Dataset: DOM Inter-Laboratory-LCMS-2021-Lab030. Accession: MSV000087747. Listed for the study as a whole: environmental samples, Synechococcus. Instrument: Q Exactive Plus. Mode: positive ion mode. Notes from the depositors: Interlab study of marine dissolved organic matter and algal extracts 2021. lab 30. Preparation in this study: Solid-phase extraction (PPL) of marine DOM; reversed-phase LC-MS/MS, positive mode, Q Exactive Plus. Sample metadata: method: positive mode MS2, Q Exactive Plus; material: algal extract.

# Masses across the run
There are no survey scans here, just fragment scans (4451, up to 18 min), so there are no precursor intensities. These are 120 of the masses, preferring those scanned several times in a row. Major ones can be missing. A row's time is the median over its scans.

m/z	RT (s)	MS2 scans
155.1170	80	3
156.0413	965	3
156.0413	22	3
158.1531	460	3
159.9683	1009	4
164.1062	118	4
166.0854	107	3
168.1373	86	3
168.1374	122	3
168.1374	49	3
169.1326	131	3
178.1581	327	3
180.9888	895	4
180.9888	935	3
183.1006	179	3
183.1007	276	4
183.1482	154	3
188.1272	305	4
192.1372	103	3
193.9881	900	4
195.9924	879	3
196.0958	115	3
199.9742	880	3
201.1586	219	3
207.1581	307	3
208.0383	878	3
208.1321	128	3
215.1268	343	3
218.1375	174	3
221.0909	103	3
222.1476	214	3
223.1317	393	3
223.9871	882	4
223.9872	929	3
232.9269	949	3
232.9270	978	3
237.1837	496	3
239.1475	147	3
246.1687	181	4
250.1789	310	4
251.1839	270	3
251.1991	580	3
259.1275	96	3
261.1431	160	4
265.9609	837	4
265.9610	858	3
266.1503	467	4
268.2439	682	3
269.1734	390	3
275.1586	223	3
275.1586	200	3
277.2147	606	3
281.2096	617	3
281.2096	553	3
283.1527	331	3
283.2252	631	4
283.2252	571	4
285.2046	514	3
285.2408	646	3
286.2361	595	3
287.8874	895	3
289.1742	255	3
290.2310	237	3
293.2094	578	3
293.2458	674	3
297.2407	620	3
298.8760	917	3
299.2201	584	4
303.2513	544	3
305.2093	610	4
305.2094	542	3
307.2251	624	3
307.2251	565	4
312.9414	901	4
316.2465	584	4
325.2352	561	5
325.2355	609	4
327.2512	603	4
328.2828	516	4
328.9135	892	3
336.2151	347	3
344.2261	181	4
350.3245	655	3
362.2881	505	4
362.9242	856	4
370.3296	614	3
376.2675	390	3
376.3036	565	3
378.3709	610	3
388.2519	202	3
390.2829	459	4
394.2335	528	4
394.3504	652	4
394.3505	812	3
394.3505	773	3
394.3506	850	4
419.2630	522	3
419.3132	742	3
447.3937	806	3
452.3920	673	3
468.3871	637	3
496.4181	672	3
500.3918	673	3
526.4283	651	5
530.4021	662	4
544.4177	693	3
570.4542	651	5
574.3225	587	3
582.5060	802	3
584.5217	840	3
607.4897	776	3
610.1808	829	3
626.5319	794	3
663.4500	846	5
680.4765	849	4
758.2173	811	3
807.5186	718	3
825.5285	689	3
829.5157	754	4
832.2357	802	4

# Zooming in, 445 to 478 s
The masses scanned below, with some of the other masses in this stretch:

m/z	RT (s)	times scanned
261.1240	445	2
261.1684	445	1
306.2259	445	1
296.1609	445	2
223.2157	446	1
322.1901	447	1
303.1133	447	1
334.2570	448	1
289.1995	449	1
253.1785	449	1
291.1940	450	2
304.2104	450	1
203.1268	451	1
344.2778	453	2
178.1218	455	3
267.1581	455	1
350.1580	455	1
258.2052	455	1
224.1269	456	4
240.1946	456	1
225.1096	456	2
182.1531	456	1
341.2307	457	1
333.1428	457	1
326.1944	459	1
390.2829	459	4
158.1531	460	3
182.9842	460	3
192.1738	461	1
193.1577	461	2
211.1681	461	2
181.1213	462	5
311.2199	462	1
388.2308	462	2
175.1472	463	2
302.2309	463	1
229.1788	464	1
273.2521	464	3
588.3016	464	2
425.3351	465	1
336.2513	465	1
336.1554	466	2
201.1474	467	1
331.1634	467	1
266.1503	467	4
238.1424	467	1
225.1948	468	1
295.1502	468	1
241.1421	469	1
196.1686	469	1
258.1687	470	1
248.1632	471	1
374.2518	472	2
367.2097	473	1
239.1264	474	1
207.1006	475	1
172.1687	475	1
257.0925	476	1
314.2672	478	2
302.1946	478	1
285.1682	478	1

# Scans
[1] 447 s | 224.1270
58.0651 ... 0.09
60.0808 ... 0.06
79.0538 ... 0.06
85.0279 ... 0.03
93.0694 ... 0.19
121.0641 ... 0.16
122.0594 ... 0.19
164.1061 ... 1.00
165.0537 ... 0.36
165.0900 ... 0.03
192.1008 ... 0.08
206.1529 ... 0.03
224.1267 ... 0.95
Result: Composition C12H18NO3+; not identified further. (p = 1.00).
Fragment ions: 224.1267 precursor | 192.1008 C11H14NO2+ (loss of CH4O) | 165.0537 C9H9O3+ (loss of C3H9N) | 164.1061 C10H14NO+ (loss of C2H4O2) | 122.0594 C7H8NO+ | 121.0641 C8H9O+ | 93.0694 C7H9+ | 79.0538 C6H7+ | 60.0808 C3H10N+ | 58.0651 C3H8N+

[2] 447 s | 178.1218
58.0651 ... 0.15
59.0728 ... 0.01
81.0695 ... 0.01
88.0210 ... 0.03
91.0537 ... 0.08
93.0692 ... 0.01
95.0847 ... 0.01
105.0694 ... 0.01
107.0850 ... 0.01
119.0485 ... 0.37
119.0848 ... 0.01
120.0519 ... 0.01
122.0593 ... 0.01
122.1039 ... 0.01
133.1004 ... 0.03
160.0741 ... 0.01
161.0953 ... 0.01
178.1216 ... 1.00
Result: Composition C11H16NO+; not identified further. (p = 1.00).
Fragment ions: 178.1216 precursor | 133.1004 C10H13+ (loss of CH3NO) | 119.0485 C8H7O+ (loss of C3H9N) | 91.0537 C7H7+ (loss of C4H9NO) | 58.0651 C3H8N+
Structure candidates for C11H16NO [M]+, most likely first: (2-formylphenyl)methyl-trimethylazanium, C[N+](C)(C)Cc1ccccc1C=O (0.16) | trimethyl(phenacyl)azanium, C[N+](C)(C)CC(=O)c1ccccc1 (0.09) | (3-formylphenyl)methyl-trimethylazanium, C[N+](C)(C)Cc1cccc(C=O)c1 (0.06) | not listed (0.69)

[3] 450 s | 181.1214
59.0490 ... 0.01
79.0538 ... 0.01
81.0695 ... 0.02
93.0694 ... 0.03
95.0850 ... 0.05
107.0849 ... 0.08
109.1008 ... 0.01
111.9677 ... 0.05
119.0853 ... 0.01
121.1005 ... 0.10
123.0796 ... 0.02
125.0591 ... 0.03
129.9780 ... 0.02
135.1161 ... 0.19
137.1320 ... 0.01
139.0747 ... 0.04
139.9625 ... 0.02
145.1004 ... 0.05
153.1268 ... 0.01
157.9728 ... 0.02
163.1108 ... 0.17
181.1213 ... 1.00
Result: Putatively Dihydroactinidiolide (C11H16O2, [M+H]+): CC1(C)CCCC2(C)OC(=O)C=C12.
Fragment ions: 181.1213 precursor | 163.1108 C11H15O+ (loss of H2O) | 153.1268 C10H17O+ (loss of CO) | 145.1004 C11H13+ (loss of 2 H2O) | 139.0747 C8H11O2+ (loss of C3H6) | 137.1320 C10H17+ (loss of CO2) | 135.1161 C10H15+ (loss of CH2O2) | 125.0591 C7H9O2+ (loss of C4H8) | 123.0796 C8H11O+ (loss of C3H6O) | 121.1005 C9H13+ (loss of C2H4O2) | 119.0853 C9H11+ (loss of C2H6O2) | 109.1008 C8H13+ (loss of C3H4O2) | 107.0849 C8H11+ (loss of C3H6O2) | 95.0850 C7H11+ (loss of C4H6O2) | 93.0694 C7H9+ (loss of C4H8O2) | 81.0695 C6H9+ | 79.0538 C6H7+ | 59.0490 C3H7O+

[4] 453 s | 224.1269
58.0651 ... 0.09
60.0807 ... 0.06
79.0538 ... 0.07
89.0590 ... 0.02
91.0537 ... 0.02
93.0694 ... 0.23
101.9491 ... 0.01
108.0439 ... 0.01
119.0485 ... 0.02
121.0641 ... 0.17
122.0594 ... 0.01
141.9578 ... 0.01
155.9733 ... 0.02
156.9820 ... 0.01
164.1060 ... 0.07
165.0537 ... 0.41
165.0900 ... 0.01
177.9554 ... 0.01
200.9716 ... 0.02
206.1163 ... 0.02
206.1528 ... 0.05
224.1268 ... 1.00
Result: Composition C12H18NO3+; not identified further. (p = 1.00).
Fragment ions: 224.1268 precursor | 206.1163 C12H16NO2+ (loss of H2O) | 165.0537 C9H9O3+ (loss of C3H9N) | 164.1060 C10H14NO+ (loss of C2H4O2) | 121.0641 C8H9O+ | 119.0485 C8H7O+ | 93.0694 C7H9+ | 91.0537 C7H7+ | 79.0538 C6H7+ | 60.0807 C3H10N+ | 58.0651 C3H8N+

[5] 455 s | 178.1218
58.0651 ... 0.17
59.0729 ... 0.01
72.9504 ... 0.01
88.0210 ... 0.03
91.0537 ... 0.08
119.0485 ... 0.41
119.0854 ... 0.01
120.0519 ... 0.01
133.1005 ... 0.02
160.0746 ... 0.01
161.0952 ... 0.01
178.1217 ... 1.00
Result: Composition C11H16NO+; not identified further. (p = 1.00).
Fragment ions: 178.1217 precursor | 133.1005 C10H13+ (loss of CH3NO) | 119.0485 C8H7O+ (loss of C3H9N) | 91.0537 C7H7+ (loss of C4H9NO) | 58.0651 C3H8N+
Structure candidates for C11H16NO [M]+, most likely first: (3-formylphenyl)methyl-trimethylazanium, C[N+](C)(C)Cc1cccc(C=O)c1 (0.18) | (2-formylphenyl)methyl-trimethylazanium, C[N+](C)(C)Cc1ccccc1C=O (0.18) | trimethyl(phenacyl)azanium, C[N+](C)(C)CC(=O)c1ccccc1 (0.16) | (4-formylphenyl)methyl-trimethylazanium, C[N+](C)(C)Cc1ccc(C=O)cc1 (0.04) | not listed (0.44)

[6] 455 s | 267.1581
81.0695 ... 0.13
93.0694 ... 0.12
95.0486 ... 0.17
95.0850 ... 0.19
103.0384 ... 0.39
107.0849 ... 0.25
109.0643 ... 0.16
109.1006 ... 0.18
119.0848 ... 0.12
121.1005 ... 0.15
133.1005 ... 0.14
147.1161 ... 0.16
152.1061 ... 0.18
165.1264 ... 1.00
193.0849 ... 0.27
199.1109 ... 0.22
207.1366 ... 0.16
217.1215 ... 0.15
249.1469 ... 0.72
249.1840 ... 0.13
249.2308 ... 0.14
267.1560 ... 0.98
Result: Composition C15H23O4+; not identified further. (p = 1.00).
Fragment ions: 267.1560 precursor | 249.1469 C15H21O3+ (loss of H2O) | 217.1215 C14H17O2+ | 207.1366 C13H19O2+ (loss of C2H4O2) | 199.1109 C14H15O+ | 193.0849 C11H13O3+ (loss of C4H10O) | 165.1264 C11H17O+ | 147.1161 C11H15+ | 133.1005 C10H13+ | 121.1005 C9H13+ | 119.0848 C9H11+ | 109.1006 C8H13+ | 109.0643 C7H9O+ | 107.0849 C8H11+ | 103.0384 C4H7O3+ | 95.0850 C7H11+ | 95.0486 C6H7O+ | 93.0694 C7H9+ | 81.0695 C6H9+

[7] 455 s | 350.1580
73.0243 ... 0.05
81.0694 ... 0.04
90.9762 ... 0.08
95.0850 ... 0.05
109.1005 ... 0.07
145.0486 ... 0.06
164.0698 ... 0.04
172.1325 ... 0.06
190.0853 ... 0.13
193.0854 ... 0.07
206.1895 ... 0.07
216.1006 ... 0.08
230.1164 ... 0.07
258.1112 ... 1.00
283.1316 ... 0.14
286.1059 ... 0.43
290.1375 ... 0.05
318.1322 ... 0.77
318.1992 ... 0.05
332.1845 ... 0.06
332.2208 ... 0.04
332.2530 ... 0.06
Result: Ion C18H24NO6+, likely [M+H]+ of C18H23NO6; structure open. (p = 0.96).
Fragment ions: 318.1322 C17H20NO5+ (loss of CH4O) | 290.1375 C16H20NO4+ (loss of C2H4O2) | 286.1059 C16H16NO4+ | 258.1112 C15H16NO3+ (loss of C3H8O3) | 230.1164 C14H16NO2+ | 216.1006 C13H14NO2+ | 193.0854 C11H13O3+ | 190.0853 C11H12NO2+ | 172.1325 C9H18NO2+ | 145.0486 C6H9O4+ | 109.1005 C8H13+ | 95.0850 C7H11+

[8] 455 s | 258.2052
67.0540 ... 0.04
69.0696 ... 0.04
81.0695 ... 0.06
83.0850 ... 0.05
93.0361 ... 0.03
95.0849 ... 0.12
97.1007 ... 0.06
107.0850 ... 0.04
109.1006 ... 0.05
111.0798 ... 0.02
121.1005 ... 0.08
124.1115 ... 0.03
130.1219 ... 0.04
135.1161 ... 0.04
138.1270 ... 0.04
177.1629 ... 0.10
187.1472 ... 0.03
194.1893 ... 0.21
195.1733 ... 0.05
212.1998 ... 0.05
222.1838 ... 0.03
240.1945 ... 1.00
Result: Ion C14H28NO3+, likely [M+H]+ of C14H27NO3; structure open. (p = 0.99).
Fragment ions: 240.1945 C14H26NO2+ (loss of H2O) | 212.1998 C13H26NO+ (loss of CH2O2) | 195.1733 C13H23O+ (loss of CH5NO2) | 194.1893 C13H24N+ (loss of CH2O2 + H2O) | 177.1629 C13H21+ | 121.1005 C9H13+ | 109.1006 C8H13+ | 107.0850 C8H11+ | 97.1007 C7H13+ | 95.0849 C7H11+ | 83.0850 C6H11+ | 81.0695 C6H9+
Structure candidates for C14H27NO3 [M+H]+, most likely first: 14-amino-14-oxotetradecanoic acid, NC(=O)CCCCCCCCCCCCC(=O)O (in silico) (0.12) | 14-amino-7-oxotetradecanoic acid, NCCCCCCCC(=O)CCCCCC(=O)O (0.06) | not listed (0.82)

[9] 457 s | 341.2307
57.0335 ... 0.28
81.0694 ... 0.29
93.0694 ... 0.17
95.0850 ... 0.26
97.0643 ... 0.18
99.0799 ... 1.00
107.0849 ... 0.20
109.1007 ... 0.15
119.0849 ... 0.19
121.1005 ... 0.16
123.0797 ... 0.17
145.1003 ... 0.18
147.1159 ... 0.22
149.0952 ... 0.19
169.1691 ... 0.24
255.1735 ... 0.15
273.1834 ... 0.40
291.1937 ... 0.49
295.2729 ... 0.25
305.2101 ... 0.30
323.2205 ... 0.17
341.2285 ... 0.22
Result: Composition C19H33O5+; not identified further. (p = 1.00).
Fragment ions: 341.2285 precursor | 323.2205 C19H31O4+ (loss of H2O) | 305.2101 C19H29O3+ (loss of 2 H2O) | 291.1937 C18H27O3+ | 273.1834 C18H25O2+ | 255.1735 C18H23O+ | 149.0952 C10H13O+ | 147.1159 C11H15+ | 145.1003 C11H13+ | 123.0797 C8H11O+ | 121.1005 C9H13+ | 119.0849 C9H11+ | 109.1007 C8H13+ | 107.0849 C8H11+ | 99.0799 C6H11O+ | 97.0643 C6H9O+ | 95.0850 C7H11+ | 93.0694 C7H9+ | 81.0694 C6H9+ | 57.0335 C3H5O+

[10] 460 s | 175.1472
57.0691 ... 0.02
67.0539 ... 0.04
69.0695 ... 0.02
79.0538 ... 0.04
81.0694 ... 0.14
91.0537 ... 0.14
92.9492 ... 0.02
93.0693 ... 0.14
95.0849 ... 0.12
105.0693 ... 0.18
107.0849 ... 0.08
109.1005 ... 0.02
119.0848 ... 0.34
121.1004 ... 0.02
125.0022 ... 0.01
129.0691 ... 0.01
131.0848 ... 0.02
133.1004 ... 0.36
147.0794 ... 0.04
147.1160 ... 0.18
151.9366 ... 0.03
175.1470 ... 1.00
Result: Composition C13H19+; not identified further. May be an in-source fragment. (p = 1.00).
Fragment ions: 175.1470 precursor | 147.1160 C11H15+ (loss of C2H4) | 133.1004 C10H13+ (loss of C3H6) | 131.0848 C10H11+ (loss of C3H8) | 121.1004 C9H13+ (loss of C4H6) | 119.0848 C9H11+ (loss of C4H8) | 109.1005 C8H13+ (loss of C5H6) | 107.0849 C8H11+ (loss of C5H8) | 105.0693 C8H9+ (loss of C5H10) | 95.0849 C7H11+ (loss of C6H8) | 93.0693 C7H9+ (loss of C6H10) | 91.0537 C7H7+ (loss of C6H12) | 81.0694 C6H9+ (loss of C7H10) | 79.0538 C6H7+ (loss of C7H12) | 69.0695 C5H9+ | 67.0539 C5H7+ | 57.0691 C4H9+

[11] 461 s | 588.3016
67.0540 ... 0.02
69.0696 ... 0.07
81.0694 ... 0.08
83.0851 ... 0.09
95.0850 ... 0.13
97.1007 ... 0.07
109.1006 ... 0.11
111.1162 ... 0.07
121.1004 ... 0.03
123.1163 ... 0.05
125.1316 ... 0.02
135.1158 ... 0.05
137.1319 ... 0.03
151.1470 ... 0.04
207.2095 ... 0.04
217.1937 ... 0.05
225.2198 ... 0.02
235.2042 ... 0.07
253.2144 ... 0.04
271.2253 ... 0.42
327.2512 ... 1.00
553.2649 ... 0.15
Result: Neutral losses: H2O + NH3 to 553.2649. Fragments with one fitting formula: 135.1158 C10H15+, 123.1163 C9H15+, 111.1162 C8H15+, 109.1006 C8H13+, 97.1007 C7H13+, 95.0850 C7H11+, 83.0851 C6H11+, 81.0694 C6H9+, 69.0696 C5H9+. Candidate ion formulas, none certain: C25H50NO12S+, score 0.09.

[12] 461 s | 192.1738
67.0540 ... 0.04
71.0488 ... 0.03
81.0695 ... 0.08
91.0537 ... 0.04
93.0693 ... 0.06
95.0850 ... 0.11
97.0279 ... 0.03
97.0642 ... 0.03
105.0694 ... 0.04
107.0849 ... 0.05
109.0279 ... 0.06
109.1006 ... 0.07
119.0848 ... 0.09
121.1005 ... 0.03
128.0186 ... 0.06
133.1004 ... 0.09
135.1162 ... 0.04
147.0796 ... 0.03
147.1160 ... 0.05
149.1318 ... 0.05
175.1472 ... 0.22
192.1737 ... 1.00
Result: Composition C13H22N+; not identified further. (p = 0.99).
Fragment ions: 192.1737 precursor | 175.1472 C13H19+ (loss of NH3) | 149.1318 C11H17+ (loss of C2H5N) | 147.1160 C11H15+ (loss of C2H7N) | 135.1162 C10H15+ (loss of C3H7N) | 133.1004 C10H13+ (loss of C3H9N) | 121.1005 C9H13+ (loss of C4H9N) | 119.0848 C9H11+ (loss of C4H11N) | 109.1006 C8H13+ (loss of C5H9N) | 107.0849 C8H11+ (loss of C5H11N) | 105.0694 C8H9+ (loss of C5H13N) | 95.0850 C7H11+ (loss of C6H11N) | 93.0693 C7H9+ (loss of C6H13N) | 91.0537 C7H7+ | 81.0695 C6H9+ | 67.0540 C5H7+

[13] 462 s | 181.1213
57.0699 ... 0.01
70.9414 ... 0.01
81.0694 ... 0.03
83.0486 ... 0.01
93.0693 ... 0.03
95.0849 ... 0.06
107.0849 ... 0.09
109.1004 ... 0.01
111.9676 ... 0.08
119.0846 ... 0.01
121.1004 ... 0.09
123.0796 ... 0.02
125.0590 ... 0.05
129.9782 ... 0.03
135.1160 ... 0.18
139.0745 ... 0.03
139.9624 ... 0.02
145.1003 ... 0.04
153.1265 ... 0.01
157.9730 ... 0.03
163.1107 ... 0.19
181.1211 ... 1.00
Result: Likely Dihydroactinidiolide, CC1(C)CCCC2(C)OC(=O)C=C12 (C11H16O2, [M+H]+). (p = 0.71).
Fragment ions: 181.1211 precursor | 163.1107 C11H15O+ (loss of H2O) | 153.1265 C10H17O+ (loss of CO) | 145.1003 C11H13+ (loss of 2 H2O) | 139.0745 C8H11O2+ (loss of C3H6) | 135.1160 C10H15+ (loss of CH2O2) | 125.0590 C7H9O2+ (loss of C4H8) | 123.0796 C8H11O+ (loss of C3H6O) | 121.1004 C9H13+ (loss of C2H4O2) | 119.0846 C9H11+ (loss of C2H6O2) | 109.1004 C8H13+ (loss of C3H4O2) | 107.0849 C8H11+ (loss of C3H6O2) | 95.0849 C7H11+ (loss of C4H6O2) | 93.0693 C7H9+ (loss of C4H8O2) | 83.0486 C5H7O+ (loss of C6H10O) | 81.0694 C6H9+ | 57.0699 C4H9+
Structure candidates for C11H16O2 [M+H]+, most likely first: Dihydroactinidiolide, CC1(C)CCCC2(C)OC(=O)C=C12 (0.71) | not listed (0.29)

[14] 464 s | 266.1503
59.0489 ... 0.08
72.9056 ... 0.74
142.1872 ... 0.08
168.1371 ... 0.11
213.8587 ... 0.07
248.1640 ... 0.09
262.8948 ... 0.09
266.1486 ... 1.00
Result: Composition C13H25KNO2+; not identified further. Another ion of the same compound would help confirm this.

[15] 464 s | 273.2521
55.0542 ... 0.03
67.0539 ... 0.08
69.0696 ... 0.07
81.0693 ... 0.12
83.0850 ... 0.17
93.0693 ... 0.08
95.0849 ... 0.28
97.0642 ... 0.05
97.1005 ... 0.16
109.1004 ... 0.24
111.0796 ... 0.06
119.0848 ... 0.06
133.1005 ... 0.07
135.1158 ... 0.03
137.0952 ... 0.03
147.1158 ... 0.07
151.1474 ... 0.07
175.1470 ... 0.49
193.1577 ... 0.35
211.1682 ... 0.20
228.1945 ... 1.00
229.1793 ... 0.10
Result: Neutral losses: C2H7N to 228.1945. Fragments with one fitting formula: 97.1005 C7H13+, 83.0850 C6H11+, 69.0696 C5H9+, 67.0539 C5H7+. Candidate ion formulas, none certain: C15H33N2O2+, score 0.16.

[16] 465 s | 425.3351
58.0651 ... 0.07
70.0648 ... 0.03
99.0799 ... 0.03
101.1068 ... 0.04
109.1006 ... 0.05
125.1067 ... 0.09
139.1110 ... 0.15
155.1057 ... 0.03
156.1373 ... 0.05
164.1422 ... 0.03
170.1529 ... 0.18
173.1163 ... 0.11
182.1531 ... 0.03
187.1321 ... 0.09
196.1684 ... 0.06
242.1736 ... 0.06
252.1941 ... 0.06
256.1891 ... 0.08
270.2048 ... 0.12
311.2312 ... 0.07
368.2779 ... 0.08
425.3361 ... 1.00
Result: Ion C24H45N2O4+, likely [M+H]+ of C24H44N2O4; structure open. (p = 0.85).
Fragment ions: 425.3361 precursor | 368.2779 C21H38NO4+ (loss of C3H7N) | 311.2312 C17H31N2O3+ | 270.2048 C15H28NO3+ | 256.1891 C14H26NO3+ | 252.1941 C15H26NO2+ | 242.1736 C13H24NO3+ | 196.1684 C12H22NO+ | 187.1321 C10H19O3+ | 182.1531 C11H20NO+ | 173.1163 C9H17O3+ | 170.1529 C10H20NO+ | 164.1422 C11H18N+ | 156.1373 C9H18NO+ | 155.1057 C9H15O2+ | 139.1110 C9H15O+ | 125.1067 C7H13N2+ | 109.1006 C8H13+ | 101.1068 C5H13N2+ | 99.0799 C6H11O+ | 70.0648 C4H8N+ | 58.0651 C3H8N+

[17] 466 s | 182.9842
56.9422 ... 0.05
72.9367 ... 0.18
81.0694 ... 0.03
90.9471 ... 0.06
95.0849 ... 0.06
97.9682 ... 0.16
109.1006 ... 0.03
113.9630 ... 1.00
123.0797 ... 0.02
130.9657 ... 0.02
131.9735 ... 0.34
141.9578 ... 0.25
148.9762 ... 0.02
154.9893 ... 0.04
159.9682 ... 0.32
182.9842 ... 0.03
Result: Reads as inorganic or metal-containing ion. (p = 0.80)

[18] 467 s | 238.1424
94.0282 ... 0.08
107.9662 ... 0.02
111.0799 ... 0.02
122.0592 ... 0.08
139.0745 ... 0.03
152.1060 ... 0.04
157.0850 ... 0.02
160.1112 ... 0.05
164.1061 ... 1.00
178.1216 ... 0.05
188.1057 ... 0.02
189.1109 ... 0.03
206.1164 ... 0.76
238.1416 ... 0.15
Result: Ion C13H20NO3+, likely [M+H]+ of C13H19NO3; structure open. (p = 0.86).
Fragment ions: 238.1416 precursor | 206.1164 C12H16NO2+ (loss of CH4O) | 178.1216 C11H16NO+ (loss of C2H4O2) | 164.1061 C10H14NO+ (loss of C3H6O2) | 160.1112 C11H14N+ (loss of C2H6O3) | 152.1060 C9H14NO+ (loss of C4H6O2) | 122.0592 C7H8NO+ | 94.0282 C5H4NO+

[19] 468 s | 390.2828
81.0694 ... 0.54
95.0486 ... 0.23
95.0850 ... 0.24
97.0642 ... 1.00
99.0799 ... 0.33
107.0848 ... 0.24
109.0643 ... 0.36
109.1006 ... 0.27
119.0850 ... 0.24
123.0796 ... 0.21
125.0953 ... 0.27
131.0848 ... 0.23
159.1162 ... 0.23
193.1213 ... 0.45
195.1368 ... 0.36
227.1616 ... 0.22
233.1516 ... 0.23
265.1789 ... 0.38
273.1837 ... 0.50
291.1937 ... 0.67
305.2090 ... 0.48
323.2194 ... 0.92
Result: Ion C20H40NO6+, likely [M+NH4]+ of C20H36O6; structure open. (p = 0.90).
Fragment ions: 323.2194 C19H31O4+ | 305.2090 C19H29O3+ | 291.1937 C18H27O3+ | 273.1837 C18H25O2+ | 195.1368 C12H19O2+ | 193.1213 C12H17O2+ | 159.1162 C12H15+ | 131.0848 C10H11+ | 125.0953 C8H13O+ | 123.0796 C8H11O+ | 119.0850 C9H11+ | 109.1006 C8H13+ | 109.0643 C7H9O+ | 107.0848 C8H11+ | 99.0799 C6H11O+ | 97.0642 C6H9O+ | 95.0850 C7H11+ | 95.0486 C6H7O+ | 81.0694 C6H9+

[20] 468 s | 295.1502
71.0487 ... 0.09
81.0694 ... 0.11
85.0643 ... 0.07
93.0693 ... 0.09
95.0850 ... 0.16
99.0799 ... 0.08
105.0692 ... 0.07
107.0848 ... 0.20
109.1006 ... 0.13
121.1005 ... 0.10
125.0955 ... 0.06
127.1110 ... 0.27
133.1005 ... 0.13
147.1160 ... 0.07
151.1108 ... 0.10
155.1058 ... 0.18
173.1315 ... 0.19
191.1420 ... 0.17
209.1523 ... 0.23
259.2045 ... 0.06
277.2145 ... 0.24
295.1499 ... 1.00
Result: Composition C14H24NaO5+; not identified further. Another ion of the same compound would help confirm this. (p = 0.91).
Fragment ions: 295.1499 precursor | 209.1523 C13H21O2+ (loss of CH3NaO3) | 191.1420 C13H19O+ | 173.1315 C13H17+ | 155.1058 C9H15O2+ | 151.1108 C10H15O+ | 147.1160 C11H15+ | 133.1005 C10H13+ | 127.1110 C8H15O+ | 125.0955 C8H13O+ | 121.1005 C9H13+ | 109.1006 C8H13+ | 107.0848 C8H11+ | 105.0692 C8H9+ | 99.0799 C6H11O+ | 95.0850 C7H11+ | 93.0693 C7H9+ | 85.0643 C5H9O+ | 81.0694 C6H9+ | 71.0487 C4H7O+

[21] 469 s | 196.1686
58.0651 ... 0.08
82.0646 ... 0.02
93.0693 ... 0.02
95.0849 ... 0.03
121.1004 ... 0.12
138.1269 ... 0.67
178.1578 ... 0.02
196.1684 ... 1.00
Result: Composition C12H22NO+; not identified further. (p = 1.00).
Fragment ions: 196.1684 precursor | 138.1269 C9H16N+ (loss of C3H6O) | 121.1004 C9H13+ (loss of C3H9NO) | 95.0849 C7H11+ | 58.0651 C3H8N+

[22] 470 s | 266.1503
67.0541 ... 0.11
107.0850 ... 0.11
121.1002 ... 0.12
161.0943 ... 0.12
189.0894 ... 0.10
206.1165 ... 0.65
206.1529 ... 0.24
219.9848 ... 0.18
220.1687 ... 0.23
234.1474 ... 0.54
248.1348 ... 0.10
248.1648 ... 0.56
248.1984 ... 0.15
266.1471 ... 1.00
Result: Composition C13H25KNO2+; not identified further. Another ion of the same compound would help confirm this.

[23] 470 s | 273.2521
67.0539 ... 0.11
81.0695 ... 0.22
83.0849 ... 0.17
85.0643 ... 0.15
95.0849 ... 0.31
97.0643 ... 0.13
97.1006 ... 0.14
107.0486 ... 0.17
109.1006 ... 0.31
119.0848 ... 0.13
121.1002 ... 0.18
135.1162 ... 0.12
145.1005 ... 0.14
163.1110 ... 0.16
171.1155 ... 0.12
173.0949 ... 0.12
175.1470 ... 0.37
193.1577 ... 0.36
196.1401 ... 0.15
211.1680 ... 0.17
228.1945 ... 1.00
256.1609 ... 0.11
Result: Neutral losses: C2H7N to 228.1945. Fragments with one fitting formula: 97.1006 C7H13+, 85.0643 C5H9O+, 83.0849 C6H11+, 67.0539 C5H7+. Candidate ion formulas, none certain: C15H33N2O2+, score 0.17.

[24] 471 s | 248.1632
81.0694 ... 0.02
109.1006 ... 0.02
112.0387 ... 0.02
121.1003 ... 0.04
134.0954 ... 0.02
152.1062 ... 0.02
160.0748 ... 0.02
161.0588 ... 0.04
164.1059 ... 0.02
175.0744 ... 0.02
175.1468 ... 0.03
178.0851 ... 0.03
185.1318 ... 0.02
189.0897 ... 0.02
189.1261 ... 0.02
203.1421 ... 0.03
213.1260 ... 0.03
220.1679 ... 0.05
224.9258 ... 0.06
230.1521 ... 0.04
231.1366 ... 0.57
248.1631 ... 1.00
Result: Composition C15H22NO2+; not identified further. (p = 1.00).
Fragment ions: 248.1631 precursor | 231.1366 C15H19O2+ (loss of NH3) | 230.1521 C15H20NO+ (loss of H2O) | 220.1679 C14H22NO+ (loss of CO) | 213.1260 C15H17O+ (loss of H2O + NH3) | 203.1421 C14H19O+ (loss of CH3NO) | 178.0851 C10H12NO2+ (loss of C5H10) | 175.1468 C13H19+ (loss of C2H3NO2) | 175.0744 C11H11O2+ (loss of C4H11N) | 161.0588 C10H9O2+ (loss of C5H13N) | 121.1003 C9H13+ | 112.0387 C5H6NO2+

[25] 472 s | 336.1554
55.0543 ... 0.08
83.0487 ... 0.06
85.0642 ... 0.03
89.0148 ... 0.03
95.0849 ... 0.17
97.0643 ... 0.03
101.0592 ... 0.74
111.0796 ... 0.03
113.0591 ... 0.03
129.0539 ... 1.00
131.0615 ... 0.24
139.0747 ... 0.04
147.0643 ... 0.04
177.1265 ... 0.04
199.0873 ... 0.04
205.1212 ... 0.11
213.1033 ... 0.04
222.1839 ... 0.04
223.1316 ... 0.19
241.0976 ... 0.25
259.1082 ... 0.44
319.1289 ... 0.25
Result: Ion C15H27ClNO5+, likely [M+NH4]+ of C15H23ClO5; structure open. (p = 0.79).
Fragment ions: 319.1289 C15H24ClO5+ (loss of NH3) | 259.1082 C13H20ClO3+ (loss of C2H7NO2) | 241.0976 C13H18ClO2+ | 223.1316 C13H19O3+ | 213.1033 C12H18ClO+ | 205.1212 C13H17O2+ | 177.1265 C12H17O+ | 139.0747 C8H11O2+ | 131.0615 C7H12Cl+ | 129.0539 C6H9O3+ | 101.0592 C5H9O2+ | 95.0849 C7H11+ | 83.0487 C5H7O+ | 55.0543 C4H7+

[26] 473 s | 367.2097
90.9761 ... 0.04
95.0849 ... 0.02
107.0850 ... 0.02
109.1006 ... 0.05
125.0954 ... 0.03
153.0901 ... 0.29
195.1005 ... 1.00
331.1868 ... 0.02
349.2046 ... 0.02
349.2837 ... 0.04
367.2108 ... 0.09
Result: Composition C20H31O6+; not identified further. (p = 1.00).
Fragment ions: 367.2108 precursor | 195.1005 C11H15O3+ | 153.0901 C9H13O2+ | 109.1006 C8H13+

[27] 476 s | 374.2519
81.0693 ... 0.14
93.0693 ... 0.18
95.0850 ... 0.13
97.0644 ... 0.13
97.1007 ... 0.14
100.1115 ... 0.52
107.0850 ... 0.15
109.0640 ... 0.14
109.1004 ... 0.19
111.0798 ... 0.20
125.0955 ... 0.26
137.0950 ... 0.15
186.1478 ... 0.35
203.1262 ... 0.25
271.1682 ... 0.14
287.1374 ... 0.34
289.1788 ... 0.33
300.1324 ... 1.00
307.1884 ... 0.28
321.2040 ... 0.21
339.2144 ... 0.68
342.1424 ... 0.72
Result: Composition C19H36NO6+; not identified further. This scan alone may not settle the call. (p = 0.90).
Fragment ions: 339.2144 C19H31O5+ (loss of H2O + NH3) | 321.2040 C19H29O4+ (loss of 2 H2O + NH3) | 307.1884 C18H27O4+ | 289.1788 C18H25O3+ | 271.1682 C18H23O2+ | 203.1262 C10H19O4+ | 186.1478 C10H20NO2+ | 137.0950 C9H13O+ | 125.0955 C8H13O+ | 111.0798 C7H11O+ | 109.1004 C8H13+ | 109.0640 C7H9O+ | 107.0850 C8H11+ | 97.1007 C7H13+ | 97.0644 C6H9O+ | 95.0850 C7H11+ | 93.0693 C7H9+ | 81.0693 C6H9+

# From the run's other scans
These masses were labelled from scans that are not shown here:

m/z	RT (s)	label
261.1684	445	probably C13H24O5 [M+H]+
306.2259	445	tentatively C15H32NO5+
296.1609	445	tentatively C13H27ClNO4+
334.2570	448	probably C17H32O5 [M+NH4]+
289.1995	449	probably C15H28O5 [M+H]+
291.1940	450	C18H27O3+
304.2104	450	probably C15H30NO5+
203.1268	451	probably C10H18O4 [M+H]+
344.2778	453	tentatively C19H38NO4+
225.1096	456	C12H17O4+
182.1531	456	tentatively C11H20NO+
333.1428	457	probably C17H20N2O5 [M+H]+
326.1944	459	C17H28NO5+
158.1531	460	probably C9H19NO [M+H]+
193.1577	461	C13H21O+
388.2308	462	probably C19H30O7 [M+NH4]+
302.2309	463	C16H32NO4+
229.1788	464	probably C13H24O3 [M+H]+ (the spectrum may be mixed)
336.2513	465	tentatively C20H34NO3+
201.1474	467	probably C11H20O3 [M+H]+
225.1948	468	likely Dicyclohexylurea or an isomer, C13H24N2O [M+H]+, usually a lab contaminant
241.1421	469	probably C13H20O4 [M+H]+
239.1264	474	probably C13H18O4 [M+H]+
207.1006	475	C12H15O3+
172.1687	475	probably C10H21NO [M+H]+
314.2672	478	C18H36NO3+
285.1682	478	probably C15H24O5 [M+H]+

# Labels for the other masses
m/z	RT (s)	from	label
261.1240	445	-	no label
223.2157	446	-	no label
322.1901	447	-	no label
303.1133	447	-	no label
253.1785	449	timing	probably [M+H-2H2O]+ of the molecule that gives 289.1995 (C15H28O5)
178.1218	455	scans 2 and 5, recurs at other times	C11H16NO+ (perhaps background, or a peak's tail)
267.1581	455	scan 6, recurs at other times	C15H23O4+ (perhaps background, or a peak's tail)
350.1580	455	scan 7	probably C18H23NO6 [M+H]+
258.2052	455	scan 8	probably C14H27NO3 [M+H]+
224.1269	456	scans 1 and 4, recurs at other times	C12H18NO3+ (perhaps background, or a peak's tail)
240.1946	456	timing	probably [M+H-H2O]+ of the molecule that gives 258.2052 (C14H27NO3)
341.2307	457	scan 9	C19H33O5+
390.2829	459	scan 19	probably C20H36O6 [M+NH4]+
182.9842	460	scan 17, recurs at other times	probably an inorganic or metal-containing ion (perhaps background, or a peak's tail)
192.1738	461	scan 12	C13H22N+
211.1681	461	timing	probably [M+H-H2O]+ of the molecule that gives 229.1788 (C13H24O3)
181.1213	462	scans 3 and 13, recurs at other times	putatively Dihydroactinidiolide, C11H16O2 [M+H]+ (perhaps background, or a peak's tail)
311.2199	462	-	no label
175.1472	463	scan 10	C13H19+
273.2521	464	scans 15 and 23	no label
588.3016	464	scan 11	no label
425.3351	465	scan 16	probably C24H44N2O4 [M+H]+
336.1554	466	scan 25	probably C15H23ClO5 [M+NH4]+
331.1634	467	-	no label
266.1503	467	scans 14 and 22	probably C13H25KNO2+
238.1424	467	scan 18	probably C13H19NO3 [M+H]+
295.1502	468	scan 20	probably C14H24NaO5+
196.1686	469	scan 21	C12H22NO+
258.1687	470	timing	probably [M+NH4]+ of the molecule that gives 241.1421 (C13H20O4)
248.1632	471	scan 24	C15H22NO2+
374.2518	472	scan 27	probably C19H36NO6+
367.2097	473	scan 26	C20H31O6+
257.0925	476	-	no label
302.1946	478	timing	probably [M+NH4]+ of the molecule that gives 285.1682 (C15H24O5)

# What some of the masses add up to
- At 449 s, 2 masses probably come from one molecule, C15H28O5: 289.1995 [M+H]+ and 253.1785 [M+H-2H2O]+.
- At 455 s, 2 masses probably come from one molecule, C14H27NO3: 258.2052 [M+H]+ and 240.1946 [M+H-H2O]+.
- At 464 s, 2 masses probably come from one molecule, C13H24O3: 229.1788 [M+H]+ and 211.1681 [M+H-H2O]+.
- At 469 s, 2 masses probably come from one molecule, C13H20O4: 241.1421 [M+H]+ and 258.1687 [M+NH4]+.
- At 478 s, 2 masses probably come from one molecule, C15H24O5: 285.1682 [M+H]+ and 302.1946 [M+NH4]+.